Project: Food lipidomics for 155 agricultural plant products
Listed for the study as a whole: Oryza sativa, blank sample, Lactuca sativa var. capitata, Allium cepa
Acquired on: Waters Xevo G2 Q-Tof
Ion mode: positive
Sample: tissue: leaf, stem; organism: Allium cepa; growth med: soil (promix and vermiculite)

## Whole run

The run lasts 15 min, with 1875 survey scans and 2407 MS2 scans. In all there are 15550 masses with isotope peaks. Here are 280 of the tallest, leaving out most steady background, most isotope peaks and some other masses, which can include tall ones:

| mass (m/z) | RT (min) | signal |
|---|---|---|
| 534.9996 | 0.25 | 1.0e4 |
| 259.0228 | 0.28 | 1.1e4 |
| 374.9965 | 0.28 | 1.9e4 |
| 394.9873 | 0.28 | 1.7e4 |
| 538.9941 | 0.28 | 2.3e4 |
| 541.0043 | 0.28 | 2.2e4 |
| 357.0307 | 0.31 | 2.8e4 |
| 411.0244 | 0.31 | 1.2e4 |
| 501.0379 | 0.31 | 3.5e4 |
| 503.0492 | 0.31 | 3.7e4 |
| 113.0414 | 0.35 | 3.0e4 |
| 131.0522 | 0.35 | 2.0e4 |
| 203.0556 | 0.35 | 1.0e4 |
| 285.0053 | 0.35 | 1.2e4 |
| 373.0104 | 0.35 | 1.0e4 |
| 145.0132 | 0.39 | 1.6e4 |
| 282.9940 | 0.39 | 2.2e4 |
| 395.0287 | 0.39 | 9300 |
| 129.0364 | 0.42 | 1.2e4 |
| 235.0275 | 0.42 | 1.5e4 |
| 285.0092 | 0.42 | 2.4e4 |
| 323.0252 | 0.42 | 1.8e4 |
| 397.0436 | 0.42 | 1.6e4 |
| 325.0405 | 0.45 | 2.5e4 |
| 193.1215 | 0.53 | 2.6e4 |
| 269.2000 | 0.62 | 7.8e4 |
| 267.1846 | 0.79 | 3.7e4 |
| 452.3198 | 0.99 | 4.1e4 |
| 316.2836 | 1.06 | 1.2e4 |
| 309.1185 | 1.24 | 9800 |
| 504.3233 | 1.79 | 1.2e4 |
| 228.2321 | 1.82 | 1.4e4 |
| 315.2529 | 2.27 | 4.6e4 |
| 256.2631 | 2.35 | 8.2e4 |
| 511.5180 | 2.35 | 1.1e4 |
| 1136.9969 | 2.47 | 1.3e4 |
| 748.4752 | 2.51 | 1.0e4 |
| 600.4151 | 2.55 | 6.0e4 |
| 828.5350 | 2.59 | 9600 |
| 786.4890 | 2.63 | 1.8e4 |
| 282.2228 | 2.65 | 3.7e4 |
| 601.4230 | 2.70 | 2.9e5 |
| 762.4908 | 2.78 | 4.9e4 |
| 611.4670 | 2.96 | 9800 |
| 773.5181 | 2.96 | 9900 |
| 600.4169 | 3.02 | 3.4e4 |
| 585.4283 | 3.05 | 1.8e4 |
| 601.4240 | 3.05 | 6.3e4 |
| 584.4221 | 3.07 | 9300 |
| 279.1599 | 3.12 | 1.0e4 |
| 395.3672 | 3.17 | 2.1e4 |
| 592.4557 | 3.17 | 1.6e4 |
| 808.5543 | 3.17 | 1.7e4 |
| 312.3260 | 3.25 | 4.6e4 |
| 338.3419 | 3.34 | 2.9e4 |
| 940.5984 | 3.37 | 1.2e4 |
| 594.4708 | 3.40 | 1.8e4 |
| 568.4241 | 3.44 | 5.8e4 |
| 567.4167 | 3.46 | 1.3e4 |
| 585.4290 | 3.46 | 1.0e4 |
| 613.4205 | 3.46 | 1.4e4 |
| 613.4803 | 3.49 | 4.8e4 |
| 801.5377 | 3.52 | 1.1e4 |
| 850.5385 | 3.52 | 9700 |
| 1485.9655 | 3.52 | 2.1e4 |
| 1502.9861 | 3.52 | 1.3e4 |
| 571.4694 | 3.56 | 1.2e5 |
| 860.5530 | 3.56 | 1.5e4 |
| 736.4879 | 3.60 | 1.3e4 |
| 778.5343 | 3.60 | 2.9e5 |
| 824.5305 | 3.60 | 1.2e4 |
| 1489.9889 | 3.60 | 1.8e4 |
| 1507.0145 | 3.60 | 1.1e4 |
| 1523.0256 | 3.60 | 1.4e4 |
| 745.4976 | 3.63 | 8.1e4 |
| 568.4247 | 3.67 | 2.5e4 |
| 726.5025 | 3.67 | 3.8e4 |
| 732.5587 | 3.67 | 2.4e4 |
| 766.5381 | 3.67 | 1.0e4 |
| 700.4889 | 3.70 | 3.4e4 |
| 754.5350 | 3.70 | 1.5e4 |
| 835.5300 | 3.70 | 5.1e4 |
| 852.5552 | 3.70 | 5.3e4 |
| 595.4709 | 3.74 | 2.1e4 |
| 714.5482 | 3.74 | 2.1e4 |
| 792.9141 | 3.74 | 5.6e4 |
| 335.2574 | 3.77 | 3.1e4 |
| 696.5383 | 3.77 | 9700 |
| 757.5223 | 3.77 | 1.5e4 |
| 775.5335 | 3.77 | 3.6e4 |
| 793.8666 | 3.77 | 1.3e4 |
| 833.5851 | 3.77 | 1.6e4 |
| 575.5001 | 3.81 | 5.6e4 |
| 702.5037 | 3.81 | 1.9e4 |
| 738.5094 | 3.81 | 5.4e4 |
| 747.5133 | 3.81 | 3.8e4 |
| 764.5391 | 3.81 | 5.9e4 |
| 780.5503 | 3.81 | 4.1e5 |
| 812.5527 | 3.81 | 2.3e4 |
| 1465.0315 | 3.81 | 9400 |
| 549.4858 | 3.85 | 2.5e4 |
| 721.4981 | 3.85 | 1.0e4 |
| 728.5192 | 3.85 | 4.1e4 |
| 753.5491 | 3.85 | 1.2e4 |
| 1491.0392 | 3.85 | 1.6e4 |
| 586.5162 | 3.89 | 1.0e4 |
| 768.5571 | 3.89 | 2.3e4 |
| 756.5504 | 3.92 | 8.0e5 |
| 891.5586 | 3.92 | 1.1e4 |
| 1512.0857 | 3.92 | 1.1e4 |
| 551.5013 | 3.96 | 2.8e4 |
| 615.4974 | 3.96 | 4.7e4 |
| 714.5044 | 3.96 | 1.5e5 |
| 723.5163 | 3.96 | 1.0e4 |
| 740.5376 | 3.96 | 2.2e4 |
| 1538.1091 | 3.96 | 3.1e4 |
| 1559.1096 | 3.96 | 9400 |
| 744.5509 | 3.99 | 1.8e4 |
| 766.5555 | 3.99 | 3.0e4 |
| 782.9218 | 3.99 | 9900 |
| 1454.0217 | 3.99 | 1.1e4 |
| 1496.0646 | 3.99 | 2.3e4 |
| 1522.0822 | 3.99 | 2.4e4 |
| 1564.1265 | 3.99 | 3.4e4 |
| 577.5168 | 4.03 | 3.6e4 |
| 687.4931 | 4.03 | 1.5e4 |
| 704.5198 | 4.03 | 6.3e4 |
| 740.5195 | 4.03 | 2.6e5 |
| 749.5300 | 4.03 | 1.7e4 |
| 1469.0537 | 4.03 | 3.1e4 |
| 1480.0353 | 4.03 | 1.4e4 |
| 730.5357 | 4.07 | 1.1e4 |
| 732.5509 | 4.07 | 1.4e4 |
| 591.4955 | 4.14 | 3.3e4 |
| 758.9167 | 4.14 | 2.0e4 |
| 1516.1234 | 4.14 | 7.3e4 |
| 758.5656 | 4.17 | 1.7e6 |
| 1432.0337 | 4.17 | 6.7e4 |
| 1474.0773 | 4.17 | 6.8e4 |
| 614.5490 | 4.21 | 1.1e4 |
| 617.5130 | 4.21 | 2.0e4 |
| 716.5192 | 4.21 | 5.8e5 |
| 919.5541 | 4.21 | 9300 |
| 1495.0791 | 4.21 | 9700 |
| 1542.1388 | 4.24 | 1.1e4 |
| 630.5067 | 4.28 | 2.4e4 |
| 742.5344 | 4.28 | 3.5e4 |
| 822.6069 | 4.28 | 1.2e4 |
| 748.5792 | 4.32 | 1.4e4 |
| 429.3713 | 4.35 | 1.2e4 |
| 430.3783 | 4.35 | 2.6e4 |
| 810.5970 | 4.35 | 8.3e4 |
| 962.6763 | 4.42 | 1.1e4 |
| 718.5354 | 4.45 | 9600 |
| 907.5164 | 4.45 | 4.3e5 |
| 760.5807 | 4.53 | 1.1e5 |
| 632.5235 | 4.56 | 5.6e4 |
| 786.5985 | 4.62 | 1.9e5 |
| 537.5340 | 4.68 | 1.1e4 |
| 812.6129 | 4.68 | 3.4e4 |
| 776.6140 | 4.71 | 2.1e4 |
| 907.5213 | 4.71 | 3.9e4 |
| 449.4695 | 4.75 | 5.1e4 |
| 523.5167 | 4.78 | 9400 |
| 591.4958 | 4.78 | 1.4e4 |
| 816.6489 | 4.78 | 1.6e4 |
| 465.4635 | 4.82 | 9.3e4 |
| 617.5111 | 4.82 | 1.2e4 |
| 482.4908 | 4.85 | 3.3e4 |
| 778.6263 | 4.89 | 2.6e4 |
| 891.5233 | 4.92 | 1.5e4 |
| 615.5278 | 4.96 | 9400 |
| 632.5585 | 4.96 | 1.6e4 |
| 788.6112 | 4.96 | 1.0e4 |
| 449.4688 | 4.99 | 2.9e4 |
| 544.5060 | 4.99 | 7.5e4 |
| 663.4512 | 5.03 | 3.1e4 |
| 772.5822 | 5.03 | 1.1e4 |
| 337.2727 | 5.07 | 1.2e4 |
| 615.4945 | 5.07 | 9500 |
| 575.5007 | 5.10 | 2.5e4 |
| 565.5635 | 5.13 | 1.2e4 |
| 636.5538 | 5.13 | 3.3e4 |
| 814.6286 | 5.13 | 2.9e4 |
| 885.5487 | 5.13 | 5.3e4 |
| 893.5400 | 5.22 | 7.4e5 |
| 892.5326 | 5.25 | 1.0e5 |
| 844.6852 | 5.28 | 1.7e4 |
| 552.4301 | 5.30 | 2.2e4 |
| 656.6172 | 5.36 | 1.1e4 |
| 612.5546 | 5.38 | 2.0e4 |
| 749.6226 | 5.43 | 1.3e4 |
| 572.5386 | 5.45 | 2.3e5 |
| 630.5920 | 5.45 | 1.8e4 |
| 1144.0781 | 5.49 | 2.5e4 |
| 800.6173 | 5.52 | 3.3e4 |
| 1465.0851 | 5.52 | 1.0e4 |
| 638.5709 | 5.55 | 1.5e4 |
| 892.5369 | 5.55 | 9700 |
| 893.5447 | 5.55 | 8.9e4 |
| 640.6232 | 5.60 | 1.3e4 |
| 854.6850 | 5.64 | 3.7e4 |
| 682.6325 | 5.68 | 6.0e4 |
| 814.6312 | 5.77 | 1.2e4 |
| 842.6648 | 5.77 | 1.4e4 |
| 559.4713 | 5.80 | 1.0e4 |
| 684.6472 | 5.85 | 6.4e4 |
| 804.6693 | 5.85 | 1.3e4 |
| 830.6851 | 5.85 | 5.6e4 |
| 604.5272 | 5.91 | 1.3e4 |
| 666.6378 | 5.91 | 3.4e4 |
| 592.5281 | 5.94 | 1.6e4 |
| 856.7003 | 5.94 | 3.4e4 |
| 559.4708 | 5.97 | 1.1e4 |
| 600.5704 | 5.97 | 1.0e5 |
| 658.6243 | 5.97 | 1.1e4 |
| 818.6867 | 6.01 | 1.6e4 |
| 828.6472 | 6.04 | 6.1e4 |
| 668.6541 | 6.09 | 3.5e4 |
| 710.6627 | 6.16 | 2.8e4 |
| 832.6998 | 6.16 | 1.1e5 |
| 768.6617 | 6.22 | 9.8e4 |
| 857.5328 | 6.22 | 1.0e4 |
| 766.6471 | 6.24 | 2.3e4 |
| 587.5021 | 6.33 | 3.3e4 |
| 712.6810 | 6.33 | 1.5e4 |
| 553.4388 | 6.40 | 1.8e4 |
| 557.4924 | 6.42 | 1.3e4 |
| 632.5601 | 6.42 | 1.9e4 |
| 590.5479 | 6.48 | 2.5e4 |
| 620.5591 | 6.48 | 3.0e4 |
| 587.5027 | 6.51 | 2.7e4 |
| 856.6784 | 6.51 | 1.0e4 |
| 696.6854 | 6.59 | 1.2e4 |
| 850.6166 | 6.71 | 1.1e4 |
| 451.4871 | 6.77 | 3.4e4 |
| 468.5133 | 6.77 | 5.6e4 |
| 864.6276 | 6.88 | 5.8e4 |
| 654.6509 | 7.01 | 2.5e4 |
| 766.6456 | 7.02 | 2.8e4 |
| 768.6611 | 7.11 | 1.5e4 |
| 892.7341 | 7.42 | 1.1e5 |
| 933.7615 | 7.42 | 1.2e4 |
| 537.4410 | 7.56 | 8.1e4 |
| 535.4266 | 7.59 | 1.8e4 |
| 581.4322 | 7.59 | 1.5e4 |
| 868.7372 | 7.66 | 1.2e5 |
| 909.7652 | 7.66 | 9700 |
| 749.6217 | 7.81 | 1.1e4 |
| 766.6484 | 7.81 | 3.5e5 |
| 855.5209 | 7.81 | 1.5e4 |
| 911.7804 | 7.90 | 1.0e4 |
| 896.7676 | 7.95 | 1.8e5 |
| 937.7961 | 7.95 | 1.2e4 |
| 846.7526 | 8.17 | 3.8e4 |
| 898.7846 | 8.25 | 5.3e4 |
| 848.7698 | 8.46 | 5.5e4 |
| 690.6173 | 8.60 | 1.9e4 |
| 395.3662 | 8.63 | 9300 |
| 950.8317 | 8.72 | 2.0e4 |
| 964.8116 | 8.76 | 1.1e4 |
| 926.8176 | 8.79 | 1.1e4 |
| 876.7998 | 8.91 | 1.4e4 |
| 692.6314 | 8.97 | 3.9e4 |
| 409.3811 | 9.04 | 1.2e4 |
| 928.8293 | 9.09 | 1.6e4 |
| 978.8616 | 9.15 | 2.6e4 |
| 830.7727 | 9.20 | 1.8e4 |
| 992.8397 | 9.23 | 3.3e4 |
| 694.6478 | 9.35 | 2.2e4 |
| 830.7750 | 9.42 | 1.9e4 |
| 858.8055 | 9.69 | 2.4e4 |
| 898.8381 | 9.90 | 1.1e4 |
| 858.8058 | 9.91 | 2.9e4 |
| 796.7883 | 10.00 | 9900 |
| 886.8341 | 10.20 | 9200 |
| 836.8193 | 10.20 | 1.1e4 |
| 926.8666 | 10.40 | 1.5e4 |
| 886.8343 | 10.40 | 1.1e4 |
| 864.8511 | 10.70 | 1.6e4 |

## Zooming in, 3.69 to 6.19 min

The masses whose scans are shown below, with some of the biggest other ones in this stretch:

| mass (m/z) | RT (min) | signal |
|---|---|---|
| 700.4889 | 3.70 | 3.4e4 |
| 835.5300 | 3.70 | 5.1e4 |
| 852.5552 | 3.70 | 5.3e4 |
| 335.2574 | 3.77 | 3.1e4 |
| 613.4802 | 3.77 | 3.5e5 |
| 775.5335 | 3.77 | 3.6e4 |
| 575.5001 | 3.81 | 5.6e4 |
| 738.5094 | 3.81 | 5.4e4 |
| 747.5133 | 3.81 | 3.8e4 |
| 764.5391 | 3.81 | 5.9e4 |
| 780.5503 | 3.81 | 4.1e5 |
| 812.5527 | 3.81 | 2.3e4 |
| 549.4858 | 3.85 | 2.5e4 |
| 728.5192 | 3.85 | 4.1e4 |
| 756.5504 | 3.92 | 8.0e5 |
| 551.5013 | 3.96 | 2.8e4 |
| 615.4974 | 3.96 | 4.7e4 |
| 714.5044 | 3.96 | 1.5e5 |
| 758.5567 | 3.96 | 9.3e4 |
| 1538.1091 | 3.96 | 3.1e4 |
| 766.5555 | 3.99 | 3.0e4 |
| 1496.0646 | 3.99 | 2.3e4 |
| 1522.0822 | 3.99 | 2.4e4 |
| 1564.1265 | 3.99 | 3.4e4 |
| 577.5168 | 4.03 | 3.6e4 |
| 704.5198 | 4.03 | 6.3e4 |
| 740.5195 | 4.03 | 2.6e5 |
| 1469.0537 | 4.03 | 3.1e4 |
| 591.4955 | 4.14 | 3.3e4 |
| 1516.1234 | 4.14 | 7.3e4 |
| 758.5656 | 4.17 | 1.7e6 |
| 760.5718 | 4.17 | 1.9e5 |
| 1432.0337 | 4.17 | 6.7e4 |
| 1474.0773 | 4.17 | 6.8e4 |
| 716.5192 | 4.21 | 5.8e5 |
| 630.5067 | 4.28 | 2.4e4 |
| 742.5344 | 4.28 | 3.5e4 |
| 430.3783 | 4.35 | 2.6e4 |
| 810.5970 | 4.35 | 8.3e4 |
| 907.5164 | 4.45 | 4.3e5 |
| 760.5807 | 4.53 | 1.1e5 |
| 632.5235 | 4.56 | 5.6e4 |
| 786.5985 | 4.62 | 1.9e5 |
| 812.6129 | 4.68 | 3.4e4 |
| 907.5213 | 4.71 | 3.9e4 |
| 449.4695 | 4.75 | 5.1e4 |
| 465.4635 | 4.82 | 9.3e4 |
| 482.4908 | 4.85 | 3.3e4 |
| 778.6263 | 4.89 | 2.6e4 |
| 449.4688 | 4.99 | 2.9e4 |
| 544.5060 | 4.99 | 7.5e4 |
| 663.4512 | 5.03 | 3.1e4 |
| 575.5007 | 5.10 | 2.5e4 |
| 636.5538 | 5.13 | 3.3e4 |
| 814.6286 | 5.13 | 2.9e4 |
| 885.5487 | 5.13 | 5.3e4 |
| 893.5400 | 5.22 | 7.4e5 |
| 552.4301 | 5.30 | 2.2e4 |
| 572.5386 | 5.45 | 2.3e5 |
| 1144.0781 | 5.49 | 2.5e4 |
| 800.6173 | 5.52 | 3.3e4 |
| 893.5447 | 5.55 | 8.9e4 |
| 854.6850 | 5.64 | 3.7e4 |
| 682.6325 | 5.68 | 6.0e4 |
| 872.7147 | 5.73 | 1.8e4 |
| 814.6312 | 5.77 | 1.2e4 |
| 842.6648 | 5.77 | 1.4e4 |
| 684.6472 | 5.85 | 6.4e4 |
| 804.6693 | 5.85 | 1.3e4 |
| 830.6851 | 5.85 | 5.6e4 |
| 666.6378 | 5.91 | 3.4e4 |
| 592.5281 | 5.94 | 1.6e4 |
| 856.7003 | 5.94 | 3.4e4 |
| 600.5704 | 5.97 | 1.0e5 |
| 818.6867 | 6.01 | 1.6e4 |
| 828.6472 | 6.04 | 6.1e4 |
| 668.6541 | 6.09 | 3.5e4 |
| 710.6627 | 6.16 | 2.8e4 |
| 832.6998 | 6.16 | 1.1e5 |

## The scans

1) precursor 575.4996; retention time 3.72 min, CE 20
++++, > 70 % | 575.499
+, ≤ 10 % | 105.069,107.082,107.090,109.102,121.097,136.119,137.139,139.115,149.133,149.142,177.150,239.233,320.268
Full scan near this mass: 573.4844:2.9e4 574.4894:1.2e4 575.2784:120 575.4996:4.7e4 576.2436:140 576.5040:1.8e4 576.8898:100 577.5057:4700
By mass alone: 149.133 C11H17+, 109.102 C8H13+. No formula scored well. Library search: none.

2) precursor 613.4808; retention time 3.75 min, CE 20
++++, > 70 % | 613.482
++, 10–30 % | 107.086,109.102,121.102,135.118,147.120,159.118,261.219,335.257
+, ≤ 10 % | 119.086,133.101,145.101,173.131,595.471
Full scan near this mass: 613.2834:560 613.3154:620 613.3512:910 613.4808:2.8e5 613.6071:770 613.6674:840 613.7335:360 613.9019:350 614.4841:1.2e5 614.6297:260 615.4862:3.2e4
Ion C39H65O5+, likely [M+H]+ of C39H64O5; structure open. Confidence 0.94.
Peak formulas, by exact mass: 107.086 C8H11+; 109.102 C8H13+; 119.086 C9H11+; 121.102 C9H13+; 133.101 C10H13+; 135.118 C10H15+; 145.101 C11H13+; 159.118 C12H15+; 173.131 C13H17+; 261.219 C18H29O+; 335.257 C21H35O3+; 595.471 C39H63O4+ (H2O lost); 613.482 C39H65O5+ precursor

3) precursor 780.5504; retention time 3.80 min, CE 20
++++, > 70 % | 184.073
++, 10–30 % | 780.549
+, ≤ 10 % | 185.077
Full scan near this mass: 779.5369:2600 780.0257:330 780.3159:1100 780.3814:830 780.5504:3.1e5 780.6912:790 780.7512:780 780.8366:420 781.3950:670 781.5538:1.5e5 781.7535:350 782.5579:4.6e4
Ion C44H79NO8P+, likely [M+H]+ of C44H78NO8P; structure open. This scan alone may not settle the call. Confidence 0.90.
Peak formulas, by exact mass: 184.073 C5H15NO4P+; 780.549 C44H79NO8P+ precursor

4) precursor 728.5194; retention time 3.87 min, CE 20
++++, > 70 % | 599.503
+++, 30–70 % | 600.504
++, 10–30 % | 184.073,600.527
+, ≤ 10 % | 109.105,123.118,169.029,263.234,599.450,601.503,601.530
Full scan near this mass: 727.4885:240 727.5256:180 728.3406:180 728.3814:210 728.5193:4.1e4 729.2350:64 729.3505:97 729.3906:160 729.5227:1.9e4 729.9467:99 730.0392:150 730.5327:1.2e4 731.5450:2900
Best ion formula, uncertain: C40H75NO8P+. Confidence 0.64.
Peak formulas, by exact mass: 184.073 C5H15NO4P+; 599.503 C39H67O4+

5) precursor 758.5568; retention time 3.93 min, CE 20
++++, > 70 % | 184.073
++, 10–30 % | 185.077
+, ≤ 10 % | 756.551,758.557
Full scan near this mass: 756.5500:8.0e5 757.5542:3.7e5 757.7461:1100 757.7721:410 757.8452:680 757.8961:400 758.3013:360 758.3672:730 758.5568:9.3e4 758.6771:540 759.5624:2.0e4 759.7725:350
Probably PC 34:3, C42H78NO8P, as [M+H]+. The selected precursor is its M+2 isotope peak. Confidence 0.82.

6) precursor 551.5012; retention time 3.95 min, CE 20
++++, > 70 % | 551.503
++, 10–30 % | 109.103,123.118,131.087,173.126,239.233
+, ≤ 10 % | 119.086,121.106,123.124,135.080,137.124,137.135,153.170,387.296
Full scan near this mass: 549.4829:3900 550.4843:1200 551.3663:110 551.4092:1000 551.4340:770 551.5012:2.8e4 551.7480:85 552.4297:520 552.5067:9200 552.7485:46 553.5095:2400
The ion is C35H67O4+. Confidence 0.96. Class: Glycerolipids. This scan alone may not settle the call.
Peak formulas, by exact mass: 109.103 C8H13+; 119.086 C9H11+; 123.118 C9H15+; 131.087 C10H11+; 135.080 C9H11O+; 551.503 C35H67O4+ precursor

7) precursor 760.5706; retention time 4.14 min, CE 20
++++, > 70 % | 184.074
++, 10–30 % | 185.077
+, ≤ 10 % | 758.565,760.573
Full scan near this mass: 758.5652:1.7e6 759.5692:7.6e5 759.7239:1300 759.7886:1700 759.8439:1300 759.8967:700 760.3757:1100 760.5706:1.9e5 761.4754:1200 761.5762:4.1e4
Ion C42H81NO8P+, likely [M+H]+ of C42H80NO8P; structure open. Confidence 0.83. Class: Glycerophospholipids. The selected precursor is its M+2 isotope peak.

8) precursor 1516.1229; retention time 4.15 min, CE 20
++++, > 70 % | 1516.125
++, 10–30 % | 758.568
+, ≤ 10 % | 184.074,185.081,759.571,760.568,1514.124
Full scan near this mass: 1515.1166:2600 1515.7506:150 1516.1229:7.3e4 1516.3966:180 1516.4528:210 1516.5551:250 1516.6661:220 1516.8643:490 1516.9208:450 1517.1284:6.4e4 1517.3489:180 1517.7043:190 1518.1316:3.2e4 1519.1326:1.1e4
The ion is C84H161N2O16P2+. Another ion of the same compound would help confirm this.

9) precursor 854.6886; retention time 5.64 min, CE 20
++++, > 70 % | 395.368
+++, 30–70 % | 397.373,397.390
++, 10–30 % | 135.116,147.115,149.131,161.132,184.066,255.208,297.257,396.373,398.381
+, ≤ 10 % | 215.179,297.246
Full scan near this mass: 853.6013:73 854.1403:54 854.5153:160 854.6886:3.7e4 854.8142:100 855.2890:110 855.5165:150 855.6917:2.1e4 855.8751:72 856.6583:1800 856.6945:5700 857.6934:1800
Best ion formula, uncertain: C53H92NO7+. Confidence 0.88. Class: Steroids and steroid derivatives.
Peak formulas, by exact mass: 135.116 C10H15+; 147.115 C11H15+; 149.131 C11H17+; 161.132 C12H17+; 215.179 C16H23+; 255.208 C19H27+; 297.257 C22H33+; 395.368 C29H47+; 398.381 C28H48N+

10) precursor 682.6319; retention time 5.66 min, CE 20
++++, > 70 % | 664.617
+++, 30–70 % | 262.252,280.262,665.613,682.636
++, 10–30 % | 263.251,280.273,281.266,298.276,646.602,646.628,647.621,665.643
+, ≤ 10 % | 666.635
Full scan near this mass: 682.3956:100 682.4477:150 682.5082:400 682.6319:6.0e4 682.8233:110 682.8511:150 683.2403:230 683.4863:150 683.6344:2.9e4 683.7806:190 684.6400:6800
Tentatively the lipid Cer 42:1;O4 (C42H83NO5, [M+H]+). This scan alone may not settle the call. Confidence 0.54.
Peak formulas, by exact mass: 262.252 C18H32N+; 280.262 C18H34NO+; 298.276 C18H36NO2+; 664.617 C42H82NO4+ (H2O lost); 665.613 C42H81O5+ (NH3 lost); 682.636 C42H84NO5+ precursor

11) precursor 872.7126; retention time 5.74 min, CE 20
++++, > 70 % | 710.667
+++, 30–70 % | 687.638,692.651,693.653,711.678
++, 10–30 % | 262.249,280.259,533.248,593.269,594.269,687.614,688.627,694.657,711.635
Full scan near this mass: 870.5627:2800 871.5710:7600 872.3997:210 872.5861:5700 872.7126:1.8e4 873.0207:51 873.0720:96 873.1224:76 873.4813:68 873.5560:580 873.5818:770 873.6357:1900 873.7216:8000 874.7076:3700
Ion C50H98NO10+, likely [M+H]+ of C50H97NO10; structure open. Confidence 0.75.
Peak formulas, by exact mass: 687.614 C41H83O7+; 692.651 C44H86NO4+; 693.653 C48H85O2+; 710.667 C44H88NO5+

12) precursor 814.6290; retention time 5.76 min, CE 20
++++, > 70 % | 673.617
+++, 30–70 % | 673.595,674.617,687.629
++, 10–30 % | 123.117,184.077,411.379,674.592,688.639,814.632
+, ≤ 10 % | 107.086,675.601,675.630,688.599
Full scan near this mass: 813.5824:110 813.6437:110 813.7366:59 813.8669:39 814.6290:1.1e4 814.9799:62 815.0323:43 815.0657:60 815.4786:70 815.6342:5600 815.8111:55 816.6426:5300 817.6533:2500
The ion is C46H89NO8P+. This scan alone may not settle the call. Confidence 0.95.
Peak formulas, by exact mass: 107.086 C8H11+; 123.117 C9H15+; 184.077 C12H10NO+; 673.617 C44H81O4+; 674.617 C40H85NO4P+; 675.630 C44H83O4+; 687.629 C45H83O4+; 688.599 C40H83NO5P+; 814.632 C46H89NO8P+ precursor

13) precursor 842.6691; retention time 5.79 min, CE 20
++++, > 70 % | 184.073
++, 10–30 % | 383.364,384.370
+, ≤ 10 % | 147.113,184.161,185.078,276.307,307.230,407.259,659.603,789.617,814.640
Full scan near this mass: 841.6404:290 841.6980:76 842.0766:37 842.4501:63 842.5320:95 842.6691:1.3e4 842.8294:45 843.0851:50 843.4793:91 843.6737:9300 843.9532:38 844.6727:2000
Ion C48H93NO8P+, likely [M+H]+ of C48H92NO8P; structure open. This scan alone may not settle the call. Confidence 0.92.
Peak formulas, by exact mass: 184.073 C5H15NO4P+; 383.364 C28H47+; 814.640 C46H89NO8P+ (C2H4 lost)

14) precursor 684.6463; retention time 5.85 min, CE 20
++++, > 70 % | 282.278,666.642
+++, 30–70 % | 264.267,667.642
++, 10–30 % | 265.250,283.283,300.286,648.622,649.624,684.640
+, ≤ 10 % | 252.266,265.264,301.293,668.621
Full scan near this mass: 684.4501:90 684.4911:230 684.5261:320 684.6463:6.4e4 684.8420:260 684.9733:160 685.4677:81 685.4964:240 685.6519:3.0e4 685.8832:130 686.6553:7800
Tentatively the lipid Cer 42:0;O4 (C42H85NO5, [M+H]+). Confidence 0.52.
Peak formulas, by exact mass: 252.266 C17H34N+; 264.267 C18H34N+; 265.250 C18H33O+; 282.278 C18H36NO+; 648.622 C42H82NO3+ (2 H2O lost); 666.642 C42H84NO4+ (H2O lost); 668.621 C41H82NO5+ (CH4 lost)

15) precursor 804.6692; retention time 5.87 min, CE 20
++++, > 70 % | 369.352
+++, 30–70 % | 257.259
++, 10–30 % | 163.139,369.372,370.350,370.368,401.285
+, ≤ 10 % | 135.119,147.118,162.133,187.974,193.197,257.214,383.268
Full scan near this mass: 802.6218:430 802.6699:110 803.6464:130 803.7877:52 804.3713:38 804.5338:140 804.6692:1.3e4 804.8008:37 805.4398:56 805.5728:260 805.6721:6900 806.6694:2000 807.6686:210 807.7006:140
The ion is C49H90NO7+. Confidence 0.93. Class: Steroids and steroid derivatives.
Peak formulas, by exact mass: 147.118 C11H15+; 193.197 C14H25+; 369.352 C27H45+; 369.372 C24H49O2+; 370.350 C26H44N+; 370.368 C23H48NO2+; 401.285 C29H37O+

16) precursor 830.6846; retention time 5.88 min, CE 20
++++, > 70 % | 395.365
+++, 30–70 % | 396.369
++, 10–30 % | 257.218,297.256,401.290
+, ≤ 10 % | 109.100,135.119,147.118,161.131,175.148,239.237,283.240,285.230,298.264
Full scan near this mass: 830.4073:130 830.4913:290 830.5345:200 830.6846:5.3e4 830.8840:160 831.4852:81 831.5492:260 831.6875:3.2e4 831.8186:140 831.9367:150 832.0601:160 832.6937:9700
[M+NH4]+ of C51H88O7; a weak lead is CCCCCCCCCCCCCCCCC(=O)OCC1OC(OC2CCC3(C)C(=CCC4C3CCC3(C)C(C(C)C=CC(C)C(C)C)CCC43)C2)C(O)C(O)C1O or something close to it. Confidence 0.52.
Peak formulas, by exact mass: 109.100 C8H13+; 135.119 C10H15+; 147.118 C11H15+; 161.131 C12H17+; 175.148 C13H19+; 239.237 C16H31O+; 283.240 C21H31+; 297.256 C22H33+; 395.365 C29H47+; 401.290 C22H41O6+

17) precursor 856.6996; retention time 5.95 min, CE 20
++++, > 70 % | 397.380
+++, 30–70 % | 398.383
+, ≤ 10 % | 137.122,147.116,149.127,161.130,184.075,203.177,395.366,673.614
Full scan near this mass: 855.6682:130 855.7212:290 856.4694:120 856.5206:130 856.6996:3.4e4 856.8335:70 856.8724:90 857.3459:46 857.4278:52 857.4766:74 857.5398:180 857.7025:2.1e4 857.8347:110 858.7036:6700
[M+NH4]+ of C53H90O7; a weak lead is CCCCCC=CCC=CCCCCCCCC(=O)OCC1OC(OC2CCC3(C)C(=CCC4C3CCC3(C)C(C(C)CCC(CC)C(C)C)CCC43)C2)C(O)C(O)C1O or something close to it. Confidence 0.62.
Peak formulas, by exact mass: 147.116 C11H15+; 184.075 C12H10NO+; 395.366 C29H47+; 397.380 C29H49+; 673.614 C44H81O4+

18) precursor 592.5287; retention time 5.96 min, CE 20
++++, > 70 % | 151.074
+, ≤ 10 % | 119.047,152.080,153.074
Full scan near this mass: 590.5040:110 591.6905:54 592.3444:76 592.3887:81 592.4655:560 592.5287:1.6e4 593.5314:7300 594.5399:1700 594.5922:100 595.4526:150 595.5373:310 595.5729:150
Best ion formula, uncertain: C37H70NO4+. Confidence 0.54.
Ranked candidates for C37H66O4 [M+NH4]+: 2-(4-hydroxy-3-methoxyphenyl)ethyl octacosanoate, CCCCCCCCCCCCCCCCCCCCCCCCCCCC(=O)OCCc1ccc(O)c(OC)c1 (0.13); not listed (0.87)
Peak formulas, by exact mass: 151.074 C9H11O2+

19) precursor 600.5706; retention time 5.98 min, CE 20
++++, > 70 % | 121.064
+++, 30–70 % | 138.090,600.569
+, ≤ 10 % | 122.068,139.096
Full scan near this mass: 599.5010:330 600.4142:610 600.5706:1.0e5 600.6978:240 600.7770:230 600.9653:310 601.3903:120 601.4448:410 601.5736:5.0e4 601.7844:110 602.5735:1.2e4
[M+H]+ of C40H73NO2; a weak lead is N-[2-(4-hydroxyphenyl)ethyl]dotriacontanamide, CCCCCCCCCCCCCCCCCCCCCCCCCCCCCCCC(=O)NCCc1ccc(O)cc1 or something close to it. Confidence 0.69.
Peak formulas, by exact mass: 121.064 C8H9O+; 138.090 C8H12NO+; 600.569 C40H74NO2+ precursor

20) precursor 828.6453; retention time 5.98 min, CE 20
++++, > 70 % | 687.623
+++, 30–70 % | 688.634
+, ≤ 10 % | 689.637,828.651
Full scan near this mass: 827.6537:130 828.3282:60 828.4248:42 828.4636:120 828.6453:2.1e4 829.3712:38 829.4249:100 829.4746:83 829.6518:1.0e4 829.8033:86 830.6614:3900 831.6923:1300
phosphatidylethanolamine; PE 42:2; C47H90NO8P; [M+H]+.
Peak formulas, by exact mass: 688.634 C41H87NO4P+; 828.651 C47H91NO8P+ precursor

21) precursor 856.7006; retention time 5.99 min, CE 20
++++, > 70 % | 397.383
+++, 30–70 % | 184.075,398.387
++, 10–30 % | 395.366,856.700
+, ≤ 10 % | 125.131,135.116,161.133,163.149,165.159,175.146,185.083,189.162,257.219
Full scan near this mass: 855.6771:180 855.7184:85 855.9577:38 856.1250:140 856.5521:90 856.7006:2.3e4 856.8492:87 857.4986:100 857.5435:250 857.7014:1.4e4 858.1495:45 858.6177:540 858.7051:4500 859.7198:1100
Level 4: C53H94NO7+.
Peak formulas, by exact mass: 135.116 C10H15+; 161.133 C12H17+; 184.075 C12H10NO+; 395.366 C29H47+; 397.383 C29H49+; 856.700 C53H94NO7+ precursor

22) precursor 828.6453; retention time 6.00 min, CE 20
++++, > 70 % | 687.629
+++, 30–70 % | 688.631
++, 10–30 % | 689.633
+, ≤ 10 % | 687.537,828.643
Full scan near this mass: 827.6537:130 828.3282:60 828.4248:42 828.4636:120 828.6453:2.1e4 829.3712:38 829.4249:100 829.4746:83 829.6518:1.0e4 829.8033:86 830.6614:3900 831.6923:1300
PE 42:2, C47H90NO8P, [M+H]+; phosphatidylethanolamine by its class-specific fragments.
Peak formulas, by exact mass: 687.629 C45H83O4+; 828.643 C47H91NO8P+ precursor

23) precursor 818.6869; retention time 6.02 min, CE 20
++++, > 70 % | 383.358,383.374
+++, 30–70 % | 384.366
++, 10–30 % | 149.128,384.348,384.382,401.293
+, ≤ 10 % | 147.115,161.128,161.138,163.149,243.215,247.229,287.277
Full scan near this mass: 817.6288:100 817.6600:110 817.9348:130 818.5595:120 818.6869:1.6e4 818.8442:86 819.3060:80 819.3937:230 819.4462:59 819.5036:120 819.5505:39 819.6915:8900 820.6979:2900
The ion is C50H92NO7+. Confidence 0.91.
Peak formulas, by exact mass: 163.149 C12H19+; 384.348 C23H46NO3+; 384.366 C27H46N+; 384.382 C24H50NO2+

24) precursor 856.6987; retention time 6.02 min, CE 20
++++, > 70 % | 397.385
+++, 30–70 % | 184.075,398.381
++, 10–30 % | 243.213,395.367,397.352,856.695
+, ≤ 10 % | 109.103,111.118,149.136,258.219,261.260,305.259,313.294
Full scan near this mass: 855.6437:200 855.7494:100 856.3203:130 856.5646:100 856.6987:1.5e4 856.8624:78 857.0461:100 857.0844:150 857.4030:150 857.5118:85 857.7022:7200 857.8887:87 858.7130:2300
The ion is best explained as C53H94NO7+.
Peak formulas, by exact mass: 109.103 C8H13+; 111.118 C8H15+; 184.075 C12H10NO+; 243.213 C18H27+; 261.260 C19H33+; 395.367 C29H47+; 397.385 C29H49+; 398.381 C28H48N+; 856.695 C53H94NO7+ precursor

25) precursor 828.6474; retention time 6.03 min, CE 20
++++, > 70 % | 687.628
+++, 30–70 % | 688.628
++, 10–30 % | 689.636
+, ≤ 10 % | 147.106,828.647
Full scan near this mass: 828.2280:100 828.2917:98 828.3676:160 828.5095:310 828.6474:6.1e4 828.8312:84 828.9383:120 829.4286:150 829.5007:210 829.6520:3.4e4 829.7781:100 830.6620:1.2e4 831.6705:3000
Lipid: PE 42:2 (C47H90NO8P, [M+H]+). Only the total of carbons and double bonds is known.
Peak formulas, by exact mass: 687.628 C45H83O4+; 688.628 C44H82NO4+; 828.647 C47H91NO8P+ precursor

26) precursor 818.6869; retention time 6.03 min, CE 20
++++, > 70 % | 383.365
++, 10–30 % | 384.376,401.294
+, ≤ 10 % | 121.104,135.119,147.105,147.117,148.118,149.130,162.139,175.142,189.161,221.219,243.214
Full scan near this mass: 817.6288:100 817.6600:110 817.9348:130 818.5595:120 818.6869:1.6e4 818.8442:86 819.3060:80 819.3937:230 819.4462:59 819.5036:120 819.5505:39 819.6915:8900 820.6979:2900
Level 3: C50H88O7 | [M+NH4]+ | Glucopyranoside, (3beta,24R)-ergost-5-en-3-yl, 6-hexadecanoate or isomer | CCCCCCCCCCCCCCCC(=O)OCC1OC(OC2CCC3(C)C(=CCC4C3CCC3(C)C(C(C)CCC(C)C(C)C)CCC43)C2)C(O)C(O)C1O Chain, branch and double-bond positions are not determined.
Peak formulas, by exact mass: 147.117 C11H15+; 383.365 C28H47+

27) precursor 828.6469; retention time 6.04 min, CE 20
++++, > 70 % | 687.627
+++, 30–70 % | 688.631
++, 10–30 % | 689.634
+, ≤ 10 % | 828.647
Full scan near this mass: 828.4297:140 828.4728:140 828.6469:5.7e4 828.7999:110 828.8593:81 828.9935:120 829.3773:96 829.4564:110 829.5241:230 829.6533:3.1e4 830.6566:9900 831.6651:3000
Fragments are those of a phosphatidylethanolamine. Mass fits PE 42:2, C47H90NO8P, as [M+H]+.
Peak formulas, by exact mass: 687.627 C45H83O4+; 828.647 C47H91NO8P+ precursor

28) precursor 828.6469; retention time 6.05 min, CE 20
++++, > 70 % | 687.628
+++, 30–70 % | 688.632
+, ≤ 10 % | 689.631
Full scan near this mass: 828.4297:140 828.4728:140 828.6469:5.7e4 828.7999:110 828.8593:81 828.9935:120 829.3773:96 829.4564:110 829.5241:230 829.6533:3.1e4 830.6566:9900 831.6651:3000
phosphatidylethanolamine; PE 42:2; C47H90NO8P; [M+H]+.
Peak formulas, by exact mass: 687.628 C45H83O4+

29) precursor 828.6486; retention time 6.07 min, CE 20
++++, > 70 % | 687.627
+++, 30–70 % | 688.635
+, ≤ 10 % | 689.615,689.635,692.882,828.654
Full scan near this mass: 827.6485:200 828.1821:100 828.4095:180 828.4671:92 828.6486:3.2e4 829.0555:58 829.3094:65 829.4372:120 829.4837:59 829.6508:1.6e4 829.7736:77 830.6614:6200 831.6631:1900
PE 42:2, C47H90NO8P, [M+H]+; phosphatidylethanolamine by its class-specific fragments. Only the total of carbons and double bonds is known.
Peak formulas, by exact mass: 687.627 C45H83O4+; 688.635 C41H87NO4P+; 828.654 C47H91NO8P+ precursor

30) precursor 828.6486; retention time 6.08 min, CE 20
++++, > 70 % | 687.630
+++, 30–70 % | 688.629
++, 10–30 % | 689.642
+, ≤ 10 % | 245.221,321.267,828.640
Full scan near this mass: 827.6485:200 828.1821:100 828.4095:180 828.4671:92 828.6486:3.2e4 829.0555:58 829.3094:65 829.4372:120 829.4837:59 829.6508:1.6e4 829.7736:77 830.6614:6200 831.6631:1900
[M+H]+ of PE 42:2, C47H90NO8P (rule-based lipid annotation). Sum composition; the individual chains are not resolved.
Peak formulas, by exact mass: 687.630 C45H83O4+; 828.640 C47H91NO8P+ precursor

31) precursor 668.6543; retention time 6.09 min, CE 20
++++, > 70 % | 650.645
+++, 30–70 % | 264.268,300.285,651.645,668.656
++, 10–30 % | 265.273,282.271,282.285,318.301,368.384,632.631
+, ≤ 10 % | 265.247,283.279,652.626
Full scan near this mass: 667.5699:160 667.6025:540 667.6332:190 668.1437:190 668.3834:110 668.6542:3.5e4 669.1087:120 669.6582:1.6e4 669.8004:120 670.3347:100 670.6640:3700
Ion C42H86NO4+, likely [M+H]+ of C42H85NO4; structure open. Confidence 0.91. Class: Sphingolipids. This scan alone may not settle the call.
Peak formulas, by exact mass: 264.268 C18H34N+; 318.301 C18H40NO3+; 632.631 C42H82NO2+ (2 H2O lost); 650.645 C42H84NO3+ (H2O lost); 652.626 C41H82NO4+ (CH4 lost); 668.656 C42H86NO4+ precursor

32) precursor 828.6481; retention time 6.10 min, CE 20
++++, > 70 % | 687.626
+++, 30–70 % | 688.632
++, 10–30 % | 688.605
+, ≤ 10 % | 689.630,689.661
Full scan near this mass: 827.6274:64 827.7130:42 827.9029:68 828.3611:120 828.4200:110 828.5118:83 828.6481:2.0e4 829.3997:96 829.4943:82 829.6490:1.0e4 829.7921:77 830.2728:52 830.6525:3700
Level 3: PE 42:2 | C47H90NO8P | [M+H]+. Only the total of carbons and double bonds is known.
Peak formulas, by exact mass: 687.626 C45H83O4+

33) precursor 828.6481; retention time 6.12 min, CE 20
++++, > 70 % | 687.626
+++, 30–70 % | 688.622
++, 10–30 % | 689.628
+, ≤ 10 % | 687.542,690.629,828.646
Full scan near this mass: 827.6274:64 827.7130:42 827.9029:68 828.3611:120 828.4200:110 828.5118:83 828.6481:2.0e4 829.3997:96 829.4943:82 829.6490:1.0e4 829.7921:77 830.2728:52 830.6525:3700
Fragments are those of a phosphatidylethanolamine. Mass fits PE 42:2, C47H90NO8P, as [M+H]+.
Peak formulas, by exact mass: 687.626 C45H83O4+; 828.646 C47H91NO8P+ precursor

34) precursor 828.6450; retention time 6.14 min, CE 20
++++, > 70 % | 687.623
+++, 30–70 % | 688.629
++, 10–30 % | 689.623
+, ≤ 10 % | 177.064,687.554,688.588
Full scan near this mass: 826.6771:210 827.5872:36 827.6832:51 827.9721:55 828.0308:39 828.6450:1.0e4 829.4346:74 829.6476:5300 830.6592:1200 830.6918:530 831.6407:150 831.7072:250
Lipid: PE 42:2 (C47H90NO8P, [M+H]+).
Peak formulas, by exact mass: 688.588 C43H78NO5+

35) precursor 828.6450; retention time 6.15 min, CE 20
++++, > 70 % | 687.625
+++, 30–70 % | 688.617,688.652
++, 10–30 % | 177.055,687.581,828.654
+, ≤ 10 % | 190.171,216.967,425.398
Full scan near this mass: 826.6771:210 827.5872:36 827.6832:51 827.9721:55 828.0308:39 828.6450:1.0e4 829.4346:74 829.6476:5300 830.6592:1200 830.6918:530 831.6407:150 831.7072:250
Lipid: PE 42:2 (C47H90NO8P, [M+H]+). Only the total of carbons and double bonds is known.
Peak formulas, by exact mass: 177.055 C10H9O3+; 425.398 C27H53O3+; 687.625 C45H83O4+; 828.654 C47H91NO8P+ precursor

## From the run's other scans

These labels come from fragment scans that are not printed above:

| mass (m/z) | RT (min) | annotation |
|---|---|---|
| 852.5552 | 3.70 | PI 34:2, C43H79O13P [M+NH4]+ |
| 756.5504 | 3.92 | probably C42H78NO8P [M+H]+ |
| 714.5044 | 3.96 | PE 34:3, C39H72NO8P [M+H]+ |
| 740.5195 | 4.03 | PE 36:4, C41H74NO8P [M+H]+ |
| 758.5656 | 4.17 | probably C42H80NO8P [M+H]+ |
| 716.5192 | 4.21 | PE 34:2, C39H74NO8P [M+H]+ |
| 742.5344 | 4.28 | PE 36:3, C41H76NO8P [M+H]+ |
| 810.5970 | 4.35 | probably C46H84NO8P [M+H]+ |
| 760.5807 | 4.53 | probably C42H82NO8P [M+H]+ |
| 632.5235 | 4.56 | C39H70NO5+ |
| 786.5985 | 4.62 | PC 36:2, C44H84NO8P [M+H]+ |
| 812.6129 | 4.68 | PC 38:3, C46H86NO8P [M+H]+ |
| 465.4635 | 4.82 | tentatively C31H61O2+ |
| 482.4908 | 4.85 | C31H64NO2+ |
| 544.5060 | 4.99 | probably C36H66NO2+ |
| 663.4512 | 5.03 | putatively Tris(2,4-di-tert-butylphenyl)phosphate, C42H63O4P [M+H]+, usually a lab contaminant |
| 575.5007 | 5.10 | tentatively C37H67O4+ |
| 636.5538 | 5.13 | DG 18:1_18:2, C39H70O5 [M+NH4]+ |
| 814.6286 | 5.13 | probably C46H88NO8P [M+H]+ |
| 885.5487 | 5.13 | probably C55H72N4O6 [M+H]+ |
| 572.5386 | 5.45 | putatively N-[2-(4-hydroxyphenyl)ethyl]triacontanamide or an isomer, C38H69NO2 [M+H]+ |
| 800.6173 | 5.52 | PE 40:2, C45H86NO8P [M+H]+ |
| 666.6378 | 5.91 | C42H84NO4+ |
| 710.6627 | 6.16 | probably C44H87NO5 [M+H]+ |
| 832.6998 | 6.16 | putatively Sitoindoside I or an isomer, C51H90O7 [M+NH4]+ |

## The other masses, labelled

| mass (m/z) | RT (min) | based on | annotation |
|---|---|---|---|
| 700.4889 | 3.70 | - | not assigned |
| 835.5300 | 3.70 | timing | probably [M+H]+ of the molecule that gives 852.5552 (PI 34:2) |
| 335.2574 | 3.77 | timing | probably an in-source fragment of the molecule that gives 613.4802 (C39H64O5) |
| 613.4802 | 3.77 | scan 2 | probably C39H64O5 [M+H]+ |
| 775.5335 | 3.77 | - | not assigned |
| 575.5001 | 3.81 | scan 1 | not assigned |
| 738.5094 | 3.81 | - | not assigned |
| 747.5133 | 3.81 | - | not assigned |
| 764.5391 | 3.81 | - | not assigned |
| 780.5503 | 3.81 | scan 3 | probably C44H78NO8P [M+H]+ |
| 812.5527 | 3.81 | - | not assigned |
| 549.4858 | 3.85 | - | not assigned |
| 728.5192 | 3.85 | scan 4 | tentatively C40H75NO8P+ |
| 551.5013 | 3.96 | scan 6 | probably C35H67O4+ |
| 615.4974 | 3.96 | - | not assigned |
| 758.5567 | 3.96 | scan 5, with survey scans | probably an isotope peak of 756.5504 |
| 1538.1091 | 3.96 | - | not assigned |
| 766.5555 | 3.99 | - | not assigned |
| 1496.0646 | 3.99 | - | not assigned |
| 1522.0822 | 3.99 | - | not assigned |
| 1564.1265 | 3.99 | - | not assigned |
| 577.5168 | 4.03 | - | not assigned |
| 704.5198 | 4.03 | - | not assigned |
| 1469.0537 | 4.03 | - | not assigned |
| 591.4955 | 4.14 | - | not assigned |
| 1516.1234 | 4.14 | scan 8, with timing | probably [2M+H]+ of the molecule that gives 758.5656 (C42H80NO8P) |
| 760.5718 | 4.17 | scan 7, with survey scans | probably an isotope peak of 758.5656 |
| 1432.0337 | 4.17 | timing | probably [2M+H]+ of the molecule that gives 716.5192 (PE 34:2) |
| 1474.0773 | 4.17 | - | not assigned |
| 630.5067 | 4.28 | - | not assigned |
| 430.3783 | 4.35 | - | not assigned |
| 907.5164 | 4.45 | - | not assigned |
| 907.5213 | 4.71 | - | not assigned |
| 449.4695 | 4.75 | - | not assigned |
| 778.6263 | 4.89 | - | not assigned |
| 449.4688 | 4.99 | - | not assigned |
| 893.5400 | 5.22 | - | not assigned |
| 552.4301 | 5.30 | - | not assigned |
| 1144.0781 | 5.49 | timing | probably [2M+H]+ of the molecule that gives 572.5386 (putatively N-[2-(4-hydroxyphenyl)ethyl]triacontanamide or an isomer) |
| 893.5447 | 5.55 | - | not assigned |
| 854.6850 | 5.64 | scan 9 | tentatively C53H92NO7+ |
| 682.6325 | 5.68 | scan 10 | tentatively Cer 42:1;O4, C42H83NO5 [M+H]+ |
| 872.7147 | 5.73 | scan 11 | probably C50H97NO10 [M+H]+ |
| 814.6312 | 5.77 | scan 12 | probably C46H89NO8P+ |
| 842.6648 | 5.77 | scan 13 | probably C48H92NO8P [M+H]+ |
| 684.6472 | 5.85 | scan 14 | tentatively Cer 42:0;O4, C42H85NO5 [M+H]+ |
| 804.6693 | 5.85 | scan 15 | C49H90NO7+ |
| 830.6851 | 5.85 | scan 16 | tentatively CCCCCCCCCCCCCCCCC(=O)OCC1OC(OC2CCC3(C)C(=CCC4C3CCC3(C)C(C(C)C=CC(C)C(C)C)CCC43)C2)C(O)C(O)C1O or an isomer, C51H88O7 [M+NH4]+ |
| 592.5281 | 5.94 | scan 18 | tentatively C37H70NO4+ |
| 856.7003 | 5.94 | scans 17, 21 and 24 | tentatively CCCCCC=CCC=CCCCCCCCC(=O)OCC1OC(OC2CCC3(C)C(=CCC4C3CCC3(C)C(C(C)CCC(CC)C(C)C)CCC43)C2)C(O)C(O)C1O or an isomer, C53H90O7 [M+NH4]+ |
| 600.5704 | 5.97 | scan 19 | tentatively N-[2-(4-hydroxyphenyl)ethyl]dotriacontanamide or an isomer, C40H73NO2 [M+H]+ |
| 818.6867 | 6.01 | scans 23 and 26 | tentatively Glucopyranoside, (3beta,24R)-ergost-5-en-3-yl, 6-hexadecanoate or an isomer, C50H88O7 [M+NH4]+ |
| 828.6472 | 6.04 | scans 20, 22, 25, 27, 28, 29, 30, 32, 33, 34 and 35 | PE 42:2, C47H90NO8P [M+H]+ |
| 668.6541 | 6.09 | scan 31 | probably C42H85NO4 [M+H]+ |

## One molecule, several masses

- At 3.70 min, 2 masses probably come from one molecule, PI 34:2 (C43H79O13P): 852.5552 [M+NH4]+ and 835.5300 [M+H]+.
- At 3.77 min, 2 masses probably come from one molecule, C39H64O5: 613.4802 [M+H]+ and 335.2574 fragment.
- At 4.17 min, 2 masses probably come from one molecule, C42H80NO8P: 758.5656 [M+H]+ and 1516.1234 [2M+H]+.
- At 4.21 min, 2 masses probably come from one molecule, PE 34:2 (C39H74NO8P): 716.5192 [M+H]+ and 1432.0337 [2M+H]+.
- At 5.45 min, 2 masses probably come from one molecule, putatively N-[2-(4-hydroxyphenyl)ethyl]triacontanamide or an isomer (C38H69NO2): 572.5386 [M+H]+ and 1144.0781 [2M+H]+.